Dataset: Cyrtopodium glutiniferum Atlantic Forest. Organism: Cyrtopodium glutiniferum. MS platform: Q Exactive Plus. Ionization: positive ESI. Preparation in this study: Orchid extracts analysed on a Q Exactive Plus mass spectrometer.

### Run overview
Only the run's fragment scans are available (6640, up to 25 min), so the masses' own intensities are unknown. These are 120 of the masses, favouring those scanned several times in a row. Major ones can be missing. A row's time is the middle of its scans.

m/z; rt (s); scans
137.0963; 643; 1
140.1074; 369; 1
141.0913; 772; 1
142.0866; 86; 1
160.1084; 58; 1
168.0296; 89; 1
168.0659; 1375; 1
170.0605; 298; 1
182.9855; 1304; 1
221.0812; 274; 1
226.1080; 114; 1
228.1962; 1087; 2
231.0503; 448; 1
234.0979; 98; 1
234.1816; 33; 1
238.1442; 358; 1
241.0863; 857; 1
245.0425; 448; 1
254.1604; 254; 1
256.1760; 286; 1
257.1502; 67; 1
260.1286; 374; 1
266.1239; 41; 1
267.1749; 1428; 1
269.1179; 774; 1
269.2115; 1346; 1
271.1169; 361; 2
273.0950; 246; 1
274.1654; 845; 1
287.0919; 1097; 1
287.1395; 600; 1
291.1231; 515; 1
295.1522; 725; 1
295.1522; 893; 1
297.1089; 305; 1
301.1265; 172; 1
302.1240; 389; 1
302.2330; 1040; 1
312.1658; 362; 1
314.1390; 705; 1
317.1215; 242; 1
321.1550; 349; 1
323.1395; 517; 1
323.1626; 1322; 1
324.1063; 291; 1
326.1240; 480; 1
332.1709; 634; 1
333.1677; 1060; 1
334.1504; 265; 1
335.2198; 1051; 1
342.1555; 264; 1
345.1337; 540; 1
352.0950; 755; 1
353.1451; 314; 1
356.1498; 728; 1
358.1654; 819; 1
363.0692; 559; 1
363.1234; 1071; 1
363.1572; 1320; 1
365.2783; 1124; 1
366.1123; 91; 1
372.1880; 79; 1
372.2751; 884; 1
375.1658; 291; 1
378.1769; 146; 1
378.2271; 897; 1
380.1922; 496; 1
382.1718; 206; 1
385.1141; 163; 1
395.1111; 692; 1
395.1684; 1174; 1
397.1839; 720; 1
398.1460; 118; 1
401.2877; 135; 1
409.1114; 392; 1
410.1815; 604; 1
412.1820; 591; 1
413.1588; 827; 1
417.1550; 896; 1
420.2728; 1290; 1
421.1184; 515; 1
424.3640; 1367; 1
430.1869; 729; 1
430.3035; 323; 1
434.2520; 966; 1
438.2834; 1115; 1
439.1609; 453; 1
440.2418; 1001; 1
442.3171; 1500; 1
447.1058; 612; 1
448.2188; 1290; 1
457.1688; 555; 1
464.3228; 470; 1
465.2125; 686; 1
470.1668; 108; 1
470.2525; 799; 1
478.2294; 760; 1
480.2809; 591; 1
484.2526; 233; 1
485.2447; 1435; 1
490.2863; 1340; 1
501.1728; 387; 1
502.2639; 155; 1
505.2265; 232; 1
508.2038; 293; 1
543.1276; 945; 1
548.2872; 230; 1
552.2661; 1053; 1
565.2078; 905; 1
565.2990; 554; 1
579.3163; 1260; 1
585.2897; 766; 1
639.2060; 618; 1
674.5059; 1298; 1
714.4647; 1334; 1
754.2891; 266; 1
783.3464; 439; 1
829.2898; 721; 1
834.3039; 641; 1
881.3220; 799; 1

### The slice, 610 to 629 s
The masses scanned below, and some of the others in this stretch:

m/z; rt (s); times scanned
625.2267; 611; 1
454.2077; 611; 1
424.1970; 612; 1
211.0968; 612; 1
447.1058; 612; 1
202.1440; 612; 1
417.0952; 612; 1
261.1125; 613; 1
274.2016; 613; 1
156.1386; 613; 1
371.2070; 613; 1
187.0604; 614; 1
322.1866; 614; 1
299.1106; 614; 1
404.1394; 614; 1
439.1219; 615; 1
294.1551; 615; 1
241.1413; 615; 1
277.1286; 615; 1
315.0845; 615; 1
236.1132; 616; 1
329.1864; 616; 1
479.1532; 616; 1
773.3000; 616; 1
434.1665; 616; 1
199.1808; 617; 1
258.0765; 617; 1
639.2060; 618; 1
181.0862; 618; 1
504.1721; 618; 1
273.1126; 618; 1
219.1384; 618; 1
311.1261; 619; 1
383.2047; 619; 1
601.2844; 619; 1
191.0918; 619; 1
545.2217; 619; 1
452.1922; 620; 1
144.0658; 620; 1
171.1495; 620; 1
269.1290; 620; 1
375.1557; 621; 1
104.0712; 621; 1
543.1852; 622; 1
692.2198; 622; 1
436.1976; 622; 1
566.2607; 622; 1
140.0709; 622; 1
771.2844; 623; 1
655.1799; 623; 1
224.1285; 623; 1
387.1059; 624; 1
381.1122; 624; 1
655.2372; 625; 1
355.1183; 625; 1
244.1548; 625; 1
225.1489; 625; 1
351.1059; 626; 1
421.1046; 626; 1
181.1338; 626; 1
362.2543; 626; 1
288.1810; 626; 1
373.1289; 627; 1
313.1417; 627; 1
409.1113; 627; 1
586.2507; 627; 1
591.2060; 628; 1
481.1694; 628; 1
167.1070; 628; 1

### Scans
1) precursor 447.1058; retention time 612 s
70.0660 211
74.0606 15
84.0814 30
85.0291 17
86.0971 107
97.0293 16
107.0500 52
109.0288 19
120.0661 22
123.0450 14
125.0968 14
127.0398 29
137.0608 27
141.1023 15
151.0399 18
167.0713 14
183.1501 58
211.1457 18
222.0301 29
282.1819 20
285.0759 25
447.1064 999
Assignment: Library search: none. No confident formula. Fragments with one fitting formula: 167.0713 C9H11O3+, 137.0608 C8H9O2+, 127.0398 C6H7O3+, 125.0968 C8H13O+, 123.0450 C7H7O2+, 120.0661 C4H10NO3+, 109.0288 C6H5O2+, 107.0500 C7H7O+, 97.0293 C5H5O2+, 86.0971 C5H12N+, 85.0291 C4H5O2+, 84.0814 C5H10N+, 74.0606 C3H8NO+.

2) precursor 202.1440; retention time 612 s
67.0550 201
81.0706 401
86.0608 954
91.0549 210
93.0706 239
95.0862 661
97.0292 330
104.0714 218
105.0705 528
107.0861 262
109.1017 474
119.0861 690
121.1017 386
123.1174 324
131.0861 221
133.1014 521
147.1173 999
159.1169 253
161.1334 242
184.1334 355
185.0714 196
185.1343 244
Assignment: Ion formula C10H20NO3+; adduct and structure open. Estimated probability 1.00.
Peak assignments: 67.0550: C5H7+ (loss of C5H13NO3) | 81.0706: C6H9+ (loss of C4H11NO3) | 86.0608: C4H8NO+ (loss of C6H12O2) | 91.0549: C7H7+ | 93.0706: C7H9+ | 95.0862: C7H11+ (loss of C3H9NO3) | 97.0292: C5H5O2+ | 104.0714: C4H10NO2+ (loss of C6H10O) | 105.0705: C8H9+ | 107.0861: C8H11+ | 109.1017: C8H13+ (loss of C2H7NO3) | 119.0861: C9H11+ | 121.1017: C9H13+ | 123.1174: C9H15+ (loss of CH5NO3) | 131.0861: C10H11+ | 184.1334: C10H18NO2+ (loss of H2O)

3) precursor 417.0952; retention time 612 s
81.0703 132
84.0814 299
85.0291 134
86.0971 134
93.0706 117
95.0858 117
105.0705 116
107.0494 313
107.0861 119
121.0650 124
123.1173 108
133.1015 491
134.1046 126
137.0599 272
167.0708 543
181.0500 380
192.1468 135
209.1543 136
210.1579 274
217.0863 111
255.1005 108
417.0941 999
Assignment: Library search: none. No confident formula. Fragments with one fitting formula: 133.1015 C10H13+, 123.1173 C9H15+, 121.0650 C8H9O+, 107.0861 C8H11+, 107.0494 C7H7O+, 105.0705 C8H9+, 95.0858 C7H11+, 93.0706 C7H9+, 86.0971 C5H12N+, 85.0291 C4H5O2+, 84.0814 C5H10N+, 81.0703 C6H9+.

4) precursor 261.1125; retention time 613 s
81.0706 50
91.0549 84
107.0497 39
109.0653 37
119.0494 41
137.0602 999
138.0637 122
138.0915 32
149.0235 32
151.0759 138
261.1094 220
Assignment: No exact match. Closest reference: Dihydroresveratrol, Oc1ccc(CCc2cc(O)cc(O)c2)cc1 ([M+H]+ 231.1016), shifted by +30.0106 (+CH2O). Ion C15H17O4+, neutral C15H16O4. Treat the relationship as a lead only.
Peak assignments: 81.0706: C6H9+ (loss of C9H8O4) | 91.0549: C7H7+ (loss of C8H10O4) | 107.0497: C7H7O+ (loss of C8H10O3) | 109.0653: C7H9O+ (loss of C8H8O3) | 119.0494: C8H7O+ (loss of C7H10O3) | 137.0602: C8H9O2+ (loss of C7H8O2) | 151.0759: C9H11O2+ (loss of C6H6O2)

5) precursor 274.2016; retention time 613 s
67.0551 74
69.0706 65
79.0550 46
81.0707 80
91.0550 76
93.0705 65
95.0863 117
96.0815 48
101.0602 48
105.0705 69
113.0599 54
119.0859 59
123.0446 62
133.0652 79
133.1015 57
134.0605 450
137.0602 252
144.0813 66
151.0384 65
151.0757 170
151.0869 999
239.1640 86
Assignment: Ion formula probably C14H28NO4+. Another ion of the same compound would help confirm this. Much of the strong signal is not assigned to this ion.

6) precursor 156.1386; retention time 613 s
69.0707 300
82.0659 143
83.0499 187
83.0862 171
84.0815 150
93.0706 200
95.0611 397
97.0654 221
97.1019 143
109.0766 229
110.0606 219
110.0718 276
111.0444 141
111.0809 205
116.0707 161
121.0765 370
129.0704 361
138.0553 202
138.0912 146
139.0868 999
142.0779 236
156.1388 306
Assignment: Ion formula C9H18NO+; adduct and structure open. Much of the strong signal is not assigned to this ion.

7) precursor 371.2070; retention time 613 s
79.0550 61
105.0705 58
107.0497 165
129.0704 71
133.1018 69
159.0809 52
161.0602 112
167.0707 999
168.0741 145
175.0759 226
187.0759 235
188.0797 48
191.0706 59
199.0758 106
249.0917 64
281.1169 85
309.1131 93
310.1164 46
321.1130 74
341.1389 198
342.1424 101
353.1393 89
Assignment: Ion formula probably C19H31O7+. Estimated probability 0.59.
Peak assignments: 79.0550: C6H7+ | 105.0705: C8H9+ | 107.0497: C7H7O+ | 129.0704: C10H9+ | 133.1018: C10H13+ | 159.0809: C11H11O+ | 161.0602: C10H9O2+ | 167.0707: C9H11O3+ | 175.0759: C11H11O2+ | 187.0759: C12H11O2+ | 191.0706: C11H11O3+ | 199.0758: C13H11O2+

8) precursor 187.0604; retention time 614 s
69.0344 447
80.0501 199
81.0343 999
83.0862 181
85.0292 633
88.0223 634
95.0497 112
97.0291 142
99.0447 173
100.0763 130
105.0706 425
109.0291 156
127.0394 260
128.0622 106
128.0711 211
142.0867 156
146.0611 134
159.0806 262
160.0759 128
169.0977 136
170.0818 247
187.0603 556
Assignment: Ion formula probably C8H11O5+. Estimated probability 0.79.
Structure candidates for C8H12O6 [M+H-H2O]+, most likely first: CC(=O)OC1C(O)C2COC(O2)C1O, p=0.07 | CC(=O)OC1C2OCC(O2)C(O)C1O, p=0.05 | something else, p=0.88
Peak assignments: 69.0344: C4H5O+ (loss of C4H6O4) | 81.0343: C5H5O+ (loss of C3H6O4) | 85.0292: C4H5O2+ (loss of C4H6O3) | 95.0497: C6H7O+ (loss of C2H4O4) | 97.0291: C5H5O2+ (loss of C3H6O3) | 99.0447: C5H7O2+ (loss of C3H4O3) | 109.0291: C6H5O2+ (loss of C2H6O3) | 127.0394: C6H7O3+ (loss of C2H4O2) | 187.0603: precursor

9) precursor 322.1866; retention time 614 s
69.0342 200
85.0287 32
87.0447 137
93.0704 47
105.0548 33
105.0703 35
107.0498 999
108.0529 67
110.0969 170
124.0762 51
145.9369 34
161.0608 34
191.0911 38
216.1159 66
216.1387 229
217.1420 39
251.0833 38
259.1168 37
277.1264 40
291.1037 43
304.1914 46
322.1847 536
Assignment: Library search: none. Formula candidates: C14H28NO7+ 0.66. If C14H28NO7+: peaks explained: 107.0498 C7H7O+, 93.0704 C7H9+, 87.0447 C4H7O2+, 69.0342 C4H5O+.

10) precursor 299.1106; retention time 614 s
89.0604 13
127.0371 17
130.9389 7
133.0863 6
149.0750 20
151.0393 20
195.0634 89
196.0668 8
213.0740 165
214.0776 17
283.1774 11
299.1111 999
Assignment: C12H20NaO7+; most likely C12H20O7 as [M+Na]+. No structure assigned. Estimated probability 0.99.
Structure candidates for C12H20O7 [M+Na]+, most likely first: 3R-[3R-(3R-Hydroxybutyryloxy)-butyryloxy)buteric acid, CC(O)CC(=O)OC(C)CC(=O)OC(C)CC(=O)O, p=0.37 | something else, p=0.63
Peak assignments: 89.0604: C4H9O2+ | 127.0371: C4H8NaO3+ (loss of C8H12O4) | 151.0393: C8H7O3+ | 195.0634: C8H12NaO4+ (loss of C4H8O3) | 213.0740: C8H14NaO5+ (loss of C4H6O2) | 299.1111: precursor

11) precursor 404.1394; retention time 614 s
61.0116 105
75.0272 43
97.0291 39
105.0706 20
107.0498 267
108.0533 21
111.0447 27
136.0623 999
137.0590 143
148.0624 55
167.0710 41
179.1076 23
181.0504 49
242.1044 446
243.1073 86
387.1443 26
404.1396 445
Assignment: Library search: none. Formula candidates: C18H22N5O4S+ 0.54. The first would be C18H21N5O4S as [M+H]+. If C18H22N5O4S+: assigned ions: 242.1044 C12H12N5O+, 181.0504 C9H9O4+, 167.0710 C9H11O3+, 148.0624 C6H6N5+, 136.0623 C5H6N5+, 107.0498 C7H7O+, 75.0272 C3H7S+, 61.0116 C2H5S+.

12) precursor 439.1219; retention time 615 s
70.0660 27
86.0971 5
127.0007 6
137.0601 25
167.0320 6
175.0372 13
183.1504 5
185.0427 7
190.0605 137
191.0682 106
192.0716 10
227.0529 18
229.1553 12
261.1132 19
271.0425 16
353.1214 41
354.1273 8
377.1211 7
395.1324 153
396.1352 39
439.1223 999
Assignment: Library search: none. No confident formula. Precursor loses CO2 to 395.1324, C3H2O3 to 353.1214.

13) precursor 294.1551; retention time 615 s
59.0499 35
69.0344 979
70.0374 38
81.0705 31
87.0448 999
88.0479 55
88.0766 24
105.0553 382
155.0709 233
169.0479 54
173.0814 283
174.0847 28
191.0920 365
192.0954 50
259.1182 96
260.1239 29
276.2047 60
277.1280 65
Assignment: Appears at about the same time as scan 10, and together they fit one molecule, C12H20O7, as [M+Na]+ there and [M+NH4]+ here. [M+NH4]+ of C12H20O7, probably 3R-[3R-(3R-Hydroxybutyryloxy)-butyryloxy)buteric acid, CC(O)CC(=O)OC(C)CC(=O)OC(C)CC(=O)O. Estimated probability 0.70.
Structure candidates for C12H20O7 [M+NH4]+, most likely first: 3R-[3R-(3R-Hydroxybutyryloxy)-butyryloxy)buteric acid, CC(O)CC(=O)OC(C)CC(=O)OC(C)CC(=O)O, p=0.70 | 2-[3-(4-hydroxybutanoyloxy)butanoyloxy]butanoic acid, CCC(OC(=O)CC(C)OC(=O)CCCO)C(=O)O, p=0.04 | something else, p=0.26
Peak assignments: 69.0344: C4H5O+ | 87.0448: C4H7O2+ | 105.0553: C4H9O3+ (loss of C8H15NO4) | 155.0709: C8H11O3+ | 173.0814: C8H13O4+ (loss of C4H11NO3) | 191.0920: C8H15O5+ (loss of C4H9NO2) | 259.1182: C12H19O6+ (loss of H2O + NH3)

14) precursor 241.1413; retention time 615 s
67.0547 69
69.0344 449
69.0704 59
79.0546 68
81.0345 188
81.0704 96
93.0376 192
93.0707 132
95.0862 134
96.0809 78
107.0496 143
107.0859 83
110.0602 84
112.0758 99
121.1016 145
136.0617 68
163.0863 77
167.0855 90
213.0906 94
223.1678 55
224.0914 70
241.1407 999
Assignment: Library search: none. No confident formula. Fragments with one fitting formula: 96.0809 C6H10N+, 69.0704 C5H9+.

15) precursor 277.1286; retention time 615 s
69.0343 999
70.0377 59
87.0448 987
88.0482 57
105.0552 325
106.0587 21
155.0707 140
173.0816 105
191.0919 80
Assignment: Elutes with scan 13, and the two masses fit one molecule, C12H20O7, as [M+NH4]+ there and [M+H]+ here. [M+H]+ of C12H20O7, probably 3R-[3R-(3R-Hydroxybutyryloxy)-butyryloxy)buteric acid, CC(O)CC(=O)OC(C)CC(=O)OC(C)CC(=O)O. Estimated probability 0.76. Likely class: Carboxylic acids and derivatives.
Structure candidates for C12H20O7 [M+H]+, most likely first: 3R-[3R-(3R-Hydroxybutyryloxy)-butyryloxy)buteric acid, CC(O)CC(=O)OC(C)CC(=O)OC(C)CC(=O)O, p=0.76 | something else, p=0.24
Peak assignments: 69.0343: C4H5O+ | 87.0448: C4H7O2+ (loss of C8H14O5) | 105.0552: C4H9O3+ (loss of C8H12O4) | 155.0707: C8H11O3+ (loss of C4H10O4) | 173.0816: C8H13O4+ (loss of C4H8O3) | 191.0919: C8H15O5+ (loss of C4H6O2)

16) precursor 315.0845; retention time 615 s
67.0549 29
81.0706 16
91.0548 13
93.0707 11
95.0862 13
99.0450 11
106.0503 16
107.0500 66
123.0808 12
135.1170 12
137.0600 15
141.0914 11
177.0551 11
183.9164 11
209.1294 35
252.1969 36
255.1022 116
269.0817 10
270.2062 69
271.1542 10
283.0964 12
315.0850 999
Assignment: Comes out with scan 13, and the two masses fit one molecule, C12H20O7, as [M+NH4]+ there and [M+K]+ here. Without that clue: C15H16NaO6+; most likely C15H16O6 as [M+Na]+. No structure assigned.

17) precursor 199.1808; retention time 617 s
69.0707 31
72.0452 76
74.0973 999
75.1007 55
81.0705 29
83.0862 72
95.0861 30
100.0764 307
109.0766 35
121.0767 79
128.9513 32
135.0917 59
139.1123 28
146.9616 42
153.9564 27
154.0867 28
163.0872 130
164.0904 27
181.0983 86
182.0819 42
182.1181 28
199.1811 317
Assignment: C11H23N2O+; most likely C11H22N2O as [M+H]+. No structure assigned. Estimated probability 0.96. Likely class: Organic carbonic acids and derivatives.
Structure candidates for C11H22N2O [M+H]+, most likely first: 3-cyclohexyl-1,1-diethylurea, CCN(CC)C(=O)NC1CCCCC1, p=0.17 | 3-(cyclopentylmethyl)-1,1-diethylurea, CCN(CC)C(=O)NCC1CCCC1, p=0.05 | something else, p=0.78
Peak assignments: 72.0452: C3H6NO+ (loss of C8H17N) | 74.0973: C4H12N+ (loss of C7H11NO) | 83.0862: C6H11+ (loss of C5H12N2O) | 100.0764: C5H10NO+ (loss of C6H13N) | 199.1811: precursor

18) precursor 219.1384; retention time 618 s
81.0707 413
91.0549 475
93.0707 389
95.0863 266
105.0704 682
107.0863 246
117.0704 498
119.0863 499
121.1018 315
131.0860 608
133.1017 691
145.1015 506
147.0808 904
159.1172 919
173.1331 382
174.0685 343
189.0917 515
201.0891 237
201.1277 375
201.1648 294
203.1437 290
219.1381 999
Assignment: Ion formula C14H19O2+; adduct and structure open. Estimated probability 1.00.
Peak assignments: 81.0707: C6H9+ (loss of C8H10O2) | 91.0549: C7H7+ (loss of C7H12O2) | 93.0707: C7H9+ (loss of C7H10O2) | 95.0863: C7H11+ (loss of C7H8O2) | 105.0704: C8H9+ (loss of C6H10O2) | 107.0863: C8H11+ (loss of C6H8O2) | 117.0704: C9H9+ (loss of C5H10O2) | 119.0863: C9H11+ (loss of C5H8O2) | 121.1018: C9H13+ (loss of C5H6O2) | 131.0860: C10H11+ (loss of C4H8O2) | 133.1017: C10H13+ (loss of C4H6O2) | 145.1015: C11H13+ (loss of C3H6O2) | 147.0808: C10H11O+ (loss of C4H8O) | 159.1172: C12H15+ (loss of C2H4O2) | 173.1331: C13H17+ (loss of CH2O2) | 189.0917: C12H13O2+ (loss of C2H6) | 201.1277: C14H17O+ (loss of H2O) | 219.1381: precursor

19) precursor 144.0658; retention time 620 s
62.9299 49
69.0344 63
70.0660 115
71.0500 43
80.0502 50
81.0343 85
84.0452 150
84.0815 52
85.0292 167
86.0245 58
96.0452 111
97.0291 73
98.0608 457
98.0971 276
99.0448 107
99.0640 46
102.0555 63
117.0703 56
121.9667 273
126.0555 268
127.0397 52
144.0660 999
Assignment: Ion formula C6H10NO3+; adduct and structure open. Estimated probability 1.00.
Peak assignments: 69.0344: C4H5O+ (loss of C2H5NO2) | 70.0660: C4H8N+ (loss of C2H2O3) | 71.0500: C4H7O+ (loss of C2H3NO2) | 80.0502: C5H6N+ (loss of CH2O2 + H2O) | 81.0343: C5H5O+ (loss of CH5NO2) | 84.0452: C4H6NO+ (loss of C2H4O2) | 85.0292: C4H5O2+ (loss of C2H5NO) | 86.0245: C3H4NO2+ (loss of C3H6O) | 96.0452: C5H6NO+ (loss of CH4O2) | 97.0291: C5H5O2+ (loss of CH5NO) | 98.0608: C5H8NO+ (loss of CH2O2) | 99.0448: C5H7O2+ (loss of CH3NO) | 102.0555: C4H8NO2+ (loss of C2H2O) | 126.0555: C6H8NO2+ (loss of H2O) | 127.0397: C6H7O3+ (loss of NH3) | 144.0660: precursor

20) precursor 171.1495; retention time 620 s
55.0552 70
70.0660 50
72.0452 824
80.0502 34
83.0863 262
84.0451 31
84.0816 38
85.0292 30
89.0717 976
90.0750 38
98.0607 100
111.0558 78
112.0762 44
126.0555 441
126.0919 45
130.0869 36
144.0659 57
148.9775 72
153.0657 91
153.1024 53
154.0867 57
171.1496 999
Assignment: C9H19N2O+; most likely C9H18N2O as [M+H]+. No structure assigned. Estimated probability 0.95.
Structure candidates for C9H18N2O [M+H]+, most likely first: 3-Cyclohexyl-1,1-dimethylurea, CN(C)C(=O)NC1CCCCC1, p=0.20 | something else, p=0.80
Peak assignments: 55.0552: C4H7+ (loss of C5H12N2O) | 70.0660: C4H8N+ (loss of C5H11NO) | 72.0452: C3H6NO+ (loss of C6H13N) | 83.0863: C6H11+ (loss of C3H8N2O) | 89.0717: C3H9N2O+ (loss of C6H10) | 98.0607: C5H8NO+ (loss of C4H11N) | 112.0762: C6H10NO+ (loss of C3H9N) | 126.0919: C7H12NO+ (loss of C2H7N) | 171.1496: precursor

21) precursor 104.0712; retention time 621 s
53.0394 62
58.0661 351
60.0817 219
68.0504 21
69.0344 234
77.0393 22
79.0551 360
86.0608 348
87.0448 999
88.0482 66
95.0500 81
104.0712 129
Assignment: C4H10NO2+; most likely C4H9NO2 as [M+H]+. No structure assigned. Estimated probability 0.99.
Structure candidates for C4H9NO2 [M+H]+, most likely first: gamma-Aminobutyric acid, NCCCC(=O)O, p=0.16 | something else, p=0.84
Peak assignments: 58.0661: C3H8N+ (loss of CH2O2) | 60.0817: C3H10N+ (loss of CO2) | 69.0344: C4H5O+ (loss of H2O + NH3) | 86.0608: C4H8NO+ (loss of H2O) | 87.0448: C4H7O2+ (loss of NH3) | 104.0712: precursor

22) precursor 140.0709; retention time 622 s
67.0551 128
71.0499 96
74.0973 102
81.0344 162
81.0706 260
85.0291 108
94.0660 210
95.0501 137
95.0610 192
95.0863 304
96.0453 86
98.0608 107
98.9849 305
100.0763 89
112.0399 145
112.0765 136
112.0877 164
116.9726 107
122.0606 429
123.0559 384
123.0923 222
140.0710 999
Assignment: Ion formula C7H10NO2+; adduct and structure open. Estimated probability 0.99.
Peak assignments: 67.0551: C5H7+ (loss of C2H3NO2) | 71.0499: C4H7O+ (loss of C3H3NO) | 81.0344: C5H5O+ (loss of C2H5NO) | 81.0706: C6H9+ (loss of CHNO2) | 85.0291: C4H5O2+ (loss of C3H5N) | 94.0660: C6H8N+ (loss of CH2O2) | 95.0501: C6H7O+ (loss of CH3NO) | 96.0453: C5H6NO+ (loss of C2H4O) | 98.0608: C5H8NO+ (loss of C2H2O) | 112.0399: C5H6NO2+ (loss of C2H4) | 112.0765: C6H10NO+ (loss of CO) | 122.0606: C7H8NO+ (loss of H2O) | 140.0710: precursor

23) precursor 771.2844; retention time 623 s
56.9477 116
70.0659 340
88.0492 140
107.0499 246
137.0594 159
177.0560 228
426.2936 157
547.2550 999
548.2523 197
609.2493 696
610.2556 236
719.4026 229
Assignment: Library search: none. No confident formula. Fragments with one fitting formula: 107.0499 C7H7O+, 70.0659 C4H8N+.

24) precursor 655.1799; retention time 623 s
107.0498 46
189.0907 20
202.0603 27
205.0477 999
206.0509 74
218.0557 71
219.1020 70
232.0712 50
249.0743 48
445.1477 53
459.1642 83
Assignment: Ion formula probably C34H32NaO12+. Estimated probability 0.64.
Peak assignments: 107.0498: C7H7O+ | 205.0477: C9H10NaO4+ | 219.1020: C13H15O3+ | 249.0743: C11H14NaO5+

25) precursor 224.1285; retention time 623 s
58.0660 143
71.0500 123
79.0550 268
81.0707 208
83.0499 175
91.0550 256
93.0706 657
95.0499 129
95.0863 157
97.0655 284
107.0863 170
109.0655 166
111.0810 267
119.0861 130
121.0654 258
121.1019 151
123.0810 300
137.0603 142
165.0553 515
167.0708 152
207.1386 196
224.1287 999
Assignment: Ion formula C12H18NO3+; adduct and structure open. Estimated probability 0.92.
Peak assignments: 58.0660: C3H8N+ (loss of C9H10O3) | 71.0500: C4H7O+ (loss of C8H11NO2) | 79.0550: C6H7+ (loss of C6H11NO3) | 81.0707: C6H9+ (loss of C6H9NO3) | 83.0499: C5H7O+ (loss of C7H11NO2) | 91.0550: C7H7+ (loss of C5H11NO3) | 93.0706: C7H9+ (loss of C5H9NO3) | 95.0499: C6H7O+ (loss of C6H11NO2) | 95.0863: C7H11+ (loss of C5H7NO3) | 97.0655: C6H9O+ (loss of C6H9NO2) | 107.0863: C8H11+ (loss of C4H7NO3) | 109.0655: C7H9O+ (loss of C5H9NO2) | 111.0810: C7H11O+ (loss of C5H7NO2) | 119.0861: C9H11+ (loss of C3H7NO3) | 121.0654: C8H9O+ (loss of C4H9NO2) | 121.1019: C9H13+ (loss of C3H5NO3) | 123.0810: C8H11O+ (loss of C4H7NO2) | 137.0603: C8H9O2+ (loss of C4H9NO) | 165.0553: C9H9O3+ (loss of C3H9N) | 167.0708: C9H11O3+ (loss of C3H7N) | 224.1287: precursor

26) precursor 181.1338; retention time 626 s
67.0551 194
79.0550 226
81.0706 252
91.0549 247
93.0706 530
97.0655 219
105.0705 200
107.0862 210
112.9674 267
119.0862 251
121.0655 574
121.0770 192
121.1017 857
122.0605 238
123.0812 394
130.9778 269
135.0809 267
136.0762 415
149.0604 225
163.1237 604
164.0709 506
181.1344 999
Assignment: Ion formula C10H17N2O+; adduct and structure open. Estimated probability 0.99.
Peak assignments: 67.0551: C5H7+ (loss of C5H10N2O) | 79.0550: C6H7+ (loss of C4H10N2O) | 81.0706: C6H9+ (loss of C4H8N2O) | 91.0549: C7H7+ (loss of C3H10N2O) | 93.0706: C7H9+ (loss of C3H8N2O) | 97.0655: C6H9O+ (loss of C4H8N2) | 105.0705: C8H9+ (loss of C2H8N2O) | 107.0862: C8H11+ (loss of C2H6N2O) | 119.0862: C9H11+ (loss of CH6N2O) | 121.0655: C8H9O+ (loss of C2H8N2) | 121.0770: C7H9N2+ (loss of C3H8O) | 121.1017: C9H13+ (loss of CH4N2O) | 122.0605: C7H8NO+ (loss of C3H9N) | 123.0812: C8H11O+ (loss of C2H6N2) | 135.0809: C9H11O+ (loss of CH6N2) | 136.0762: C8H10NO+ (loss of C2H7N) | 163.1237: C10H15N2+ (loss of H2O) | 181.1344: precursor

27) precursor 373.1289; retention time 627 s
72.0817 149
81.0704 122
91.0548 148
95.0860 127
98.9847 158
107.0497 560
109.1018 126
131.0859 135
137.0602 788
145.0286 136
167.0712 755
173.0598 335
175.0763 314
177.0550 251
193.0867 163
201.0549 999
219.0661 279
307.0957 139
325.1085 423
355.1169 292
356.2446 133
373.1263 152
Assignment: C20H21O7+; most likely C20H20O7 as [M+H]+. No structure assigned. Estimated probability 0.75.
Structure candidates for C20H20O7 [M+H]+, most likely first: COc1cc(C2OC(=O)C3C(c4ccc(O)c(OC)c4)OCC23)ccc1O, p=0.14 | something else, p=0.86
Peak assignments: 81.0704: C6H9+ | 91.0548: C7H7+ | 95.0860: C7H11+ | 107.0497: C7H7O+ | 109.1018: C8H13+ | 131.0859: C10H11+ | 137.0602: C8H9O2+ | 145.0286: C9H5O2+ | 167.0712: C9H11O3+ | 173.0598: C11H9O2+ | 175.0763: C11H11O2+ (loss of C9H10O5) | 177.0550: C10H9O3+ (loss of C10H12O4) | 193.0867: C11H13O3+ (loss of C9H8O4) | 201.0549: C12H9O3+ (loss of C8H12O4) | 219.0661: C12H11O4+ (loss of C8H10O3) | 325.1085: C19H17O5+ (loss of CH4O2) | 373.1263: precursor

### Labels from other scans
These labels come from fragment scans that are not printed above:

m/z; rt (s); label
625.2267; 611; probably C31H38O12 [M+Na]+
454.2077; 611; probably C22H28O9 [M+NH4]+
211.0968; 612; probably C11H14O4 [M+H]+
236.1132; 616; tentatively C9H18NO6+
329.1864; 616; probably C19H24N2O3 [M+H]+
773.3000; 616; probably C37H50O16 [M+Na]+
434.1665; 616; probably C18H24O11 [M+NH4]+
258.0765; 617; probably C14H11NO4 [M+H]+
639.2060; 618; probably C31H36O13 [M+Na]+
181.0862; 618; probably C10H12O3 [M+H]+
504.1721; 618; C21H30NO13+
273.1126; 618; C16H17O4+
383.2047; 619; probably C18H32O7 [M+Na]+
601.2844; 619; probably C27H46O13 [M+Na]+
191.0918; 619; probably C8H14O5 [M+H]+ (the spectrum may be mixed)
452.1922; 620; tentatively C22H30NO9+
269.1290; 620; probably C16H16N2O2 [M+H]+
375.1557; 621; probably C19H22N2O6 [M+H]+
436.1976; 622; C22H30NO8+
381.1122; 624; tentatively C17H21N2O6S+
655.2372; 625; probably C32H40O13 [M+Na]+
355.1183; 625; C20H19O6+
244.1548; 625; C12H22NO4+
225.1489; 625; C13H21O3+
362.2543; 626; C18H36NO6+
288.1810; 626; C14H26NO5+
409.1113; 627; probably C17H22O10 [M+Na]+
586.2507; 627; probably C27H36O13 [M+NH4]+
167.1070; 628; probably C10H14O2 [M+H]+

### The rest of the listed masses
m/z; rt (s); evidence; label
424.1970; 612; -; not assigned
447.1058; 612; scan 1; not assigned
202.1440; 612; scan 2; C10H20NO3+
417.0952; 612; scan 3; not assigned
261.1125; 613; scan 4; probably C15H16O4 [M+H]+
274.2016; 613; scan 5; tentatively C14H28NO4+ (the spectrum may be mixed)
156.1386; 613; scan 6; probably C9H18NO+ (the spectrum may be mixed)
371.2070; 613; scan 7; tentatively C19H31O7+
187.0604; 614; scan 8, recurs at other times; tentatively C8H11O5+ (perhaps background, or a peak's tail)
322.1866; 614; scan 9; not assigned
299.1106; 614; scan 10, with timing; probably [M+Na]+ of the molecule that gives 277.1286 (C12H20O7)
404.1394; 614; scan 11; not assigned
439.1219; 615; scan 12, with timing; probably [M+Na]+ of the molecule that gives 434.1665 (C18H24O11)
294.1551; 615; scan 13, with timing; probably [M+NH4]+ of the molecule that gives 277.1286 (C12H20O7)
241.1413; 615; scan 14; not assigned
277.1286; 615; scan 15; likely 3R-[3R-(3R-Hydroxybutyryloxy)-butyryloxy)buteric acid, C12H20O7 [M+H]+
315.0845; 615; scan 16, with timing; probably C15H16O6 [M+Na]+, though it may just be [M+K]+ of the molecule that gives 277.1286 (C12H20O7)
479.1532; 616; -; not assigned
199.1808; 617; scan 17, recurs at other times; probably C11H22N2O [M+H]+ (perhaps background, or a peak's tail)
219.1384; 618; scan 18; C14H19O2+
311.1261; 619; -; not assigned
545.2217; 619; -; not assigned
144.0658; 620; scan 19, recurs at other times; C6H10NO3+ (perhaps background, or a peak's tail)
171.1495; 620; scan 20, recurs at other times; probably C9H18N2O [M+H]+ (perhaps background, or a peak's tail)
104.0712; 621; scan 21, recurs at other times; probably C4H9NO2 [M+H]+ (perhaps background, or a peak's tail)
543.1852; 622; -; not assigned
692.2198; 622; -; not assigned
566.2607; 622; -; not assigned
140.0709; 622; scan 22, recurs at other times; C7H10NO2+ (perhaps background, or a peak's tail)
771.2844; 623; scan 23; not assigned
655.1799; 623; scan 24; tentatively C34H32NaO12+
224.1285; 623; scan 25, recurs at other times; C12H18NO3+ (perhaps background, or a peak's tail)
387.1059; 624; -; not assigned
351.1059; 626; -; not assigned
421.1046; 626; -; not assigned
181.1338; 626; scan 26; C10H17N2O+
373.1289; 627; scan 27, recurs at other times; probably C20H20O7 [M+H]+ (perhaps background, or a peak's tail)
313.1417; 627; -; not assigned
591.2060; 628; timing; probably [M+Na]+ of the molecule that gives 586.2507 (C27H36O13)
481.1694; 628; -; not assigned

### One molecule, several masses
- At 615 s, 3 masses probably come from one molecule, likely 3R-[3R-(3R-Hydroxybutyryloxy)-butyryloxy)buteric acid (C12H20O7): 277.1286 [M+H]+, 299.1106 [M+Na]+ and 294.1551 [M+NH4]+.
- At 616 s, 2 masses probably come from one molecule, C18H24O11: 434.1665 [M+NH4]+ and 439.1219 [M+Na]+.
- At 627 s, 2 masses probably come from one molecule, C27H36O13: 586.2507 [M+NH4]+ and 591.2060 [M+Na]+.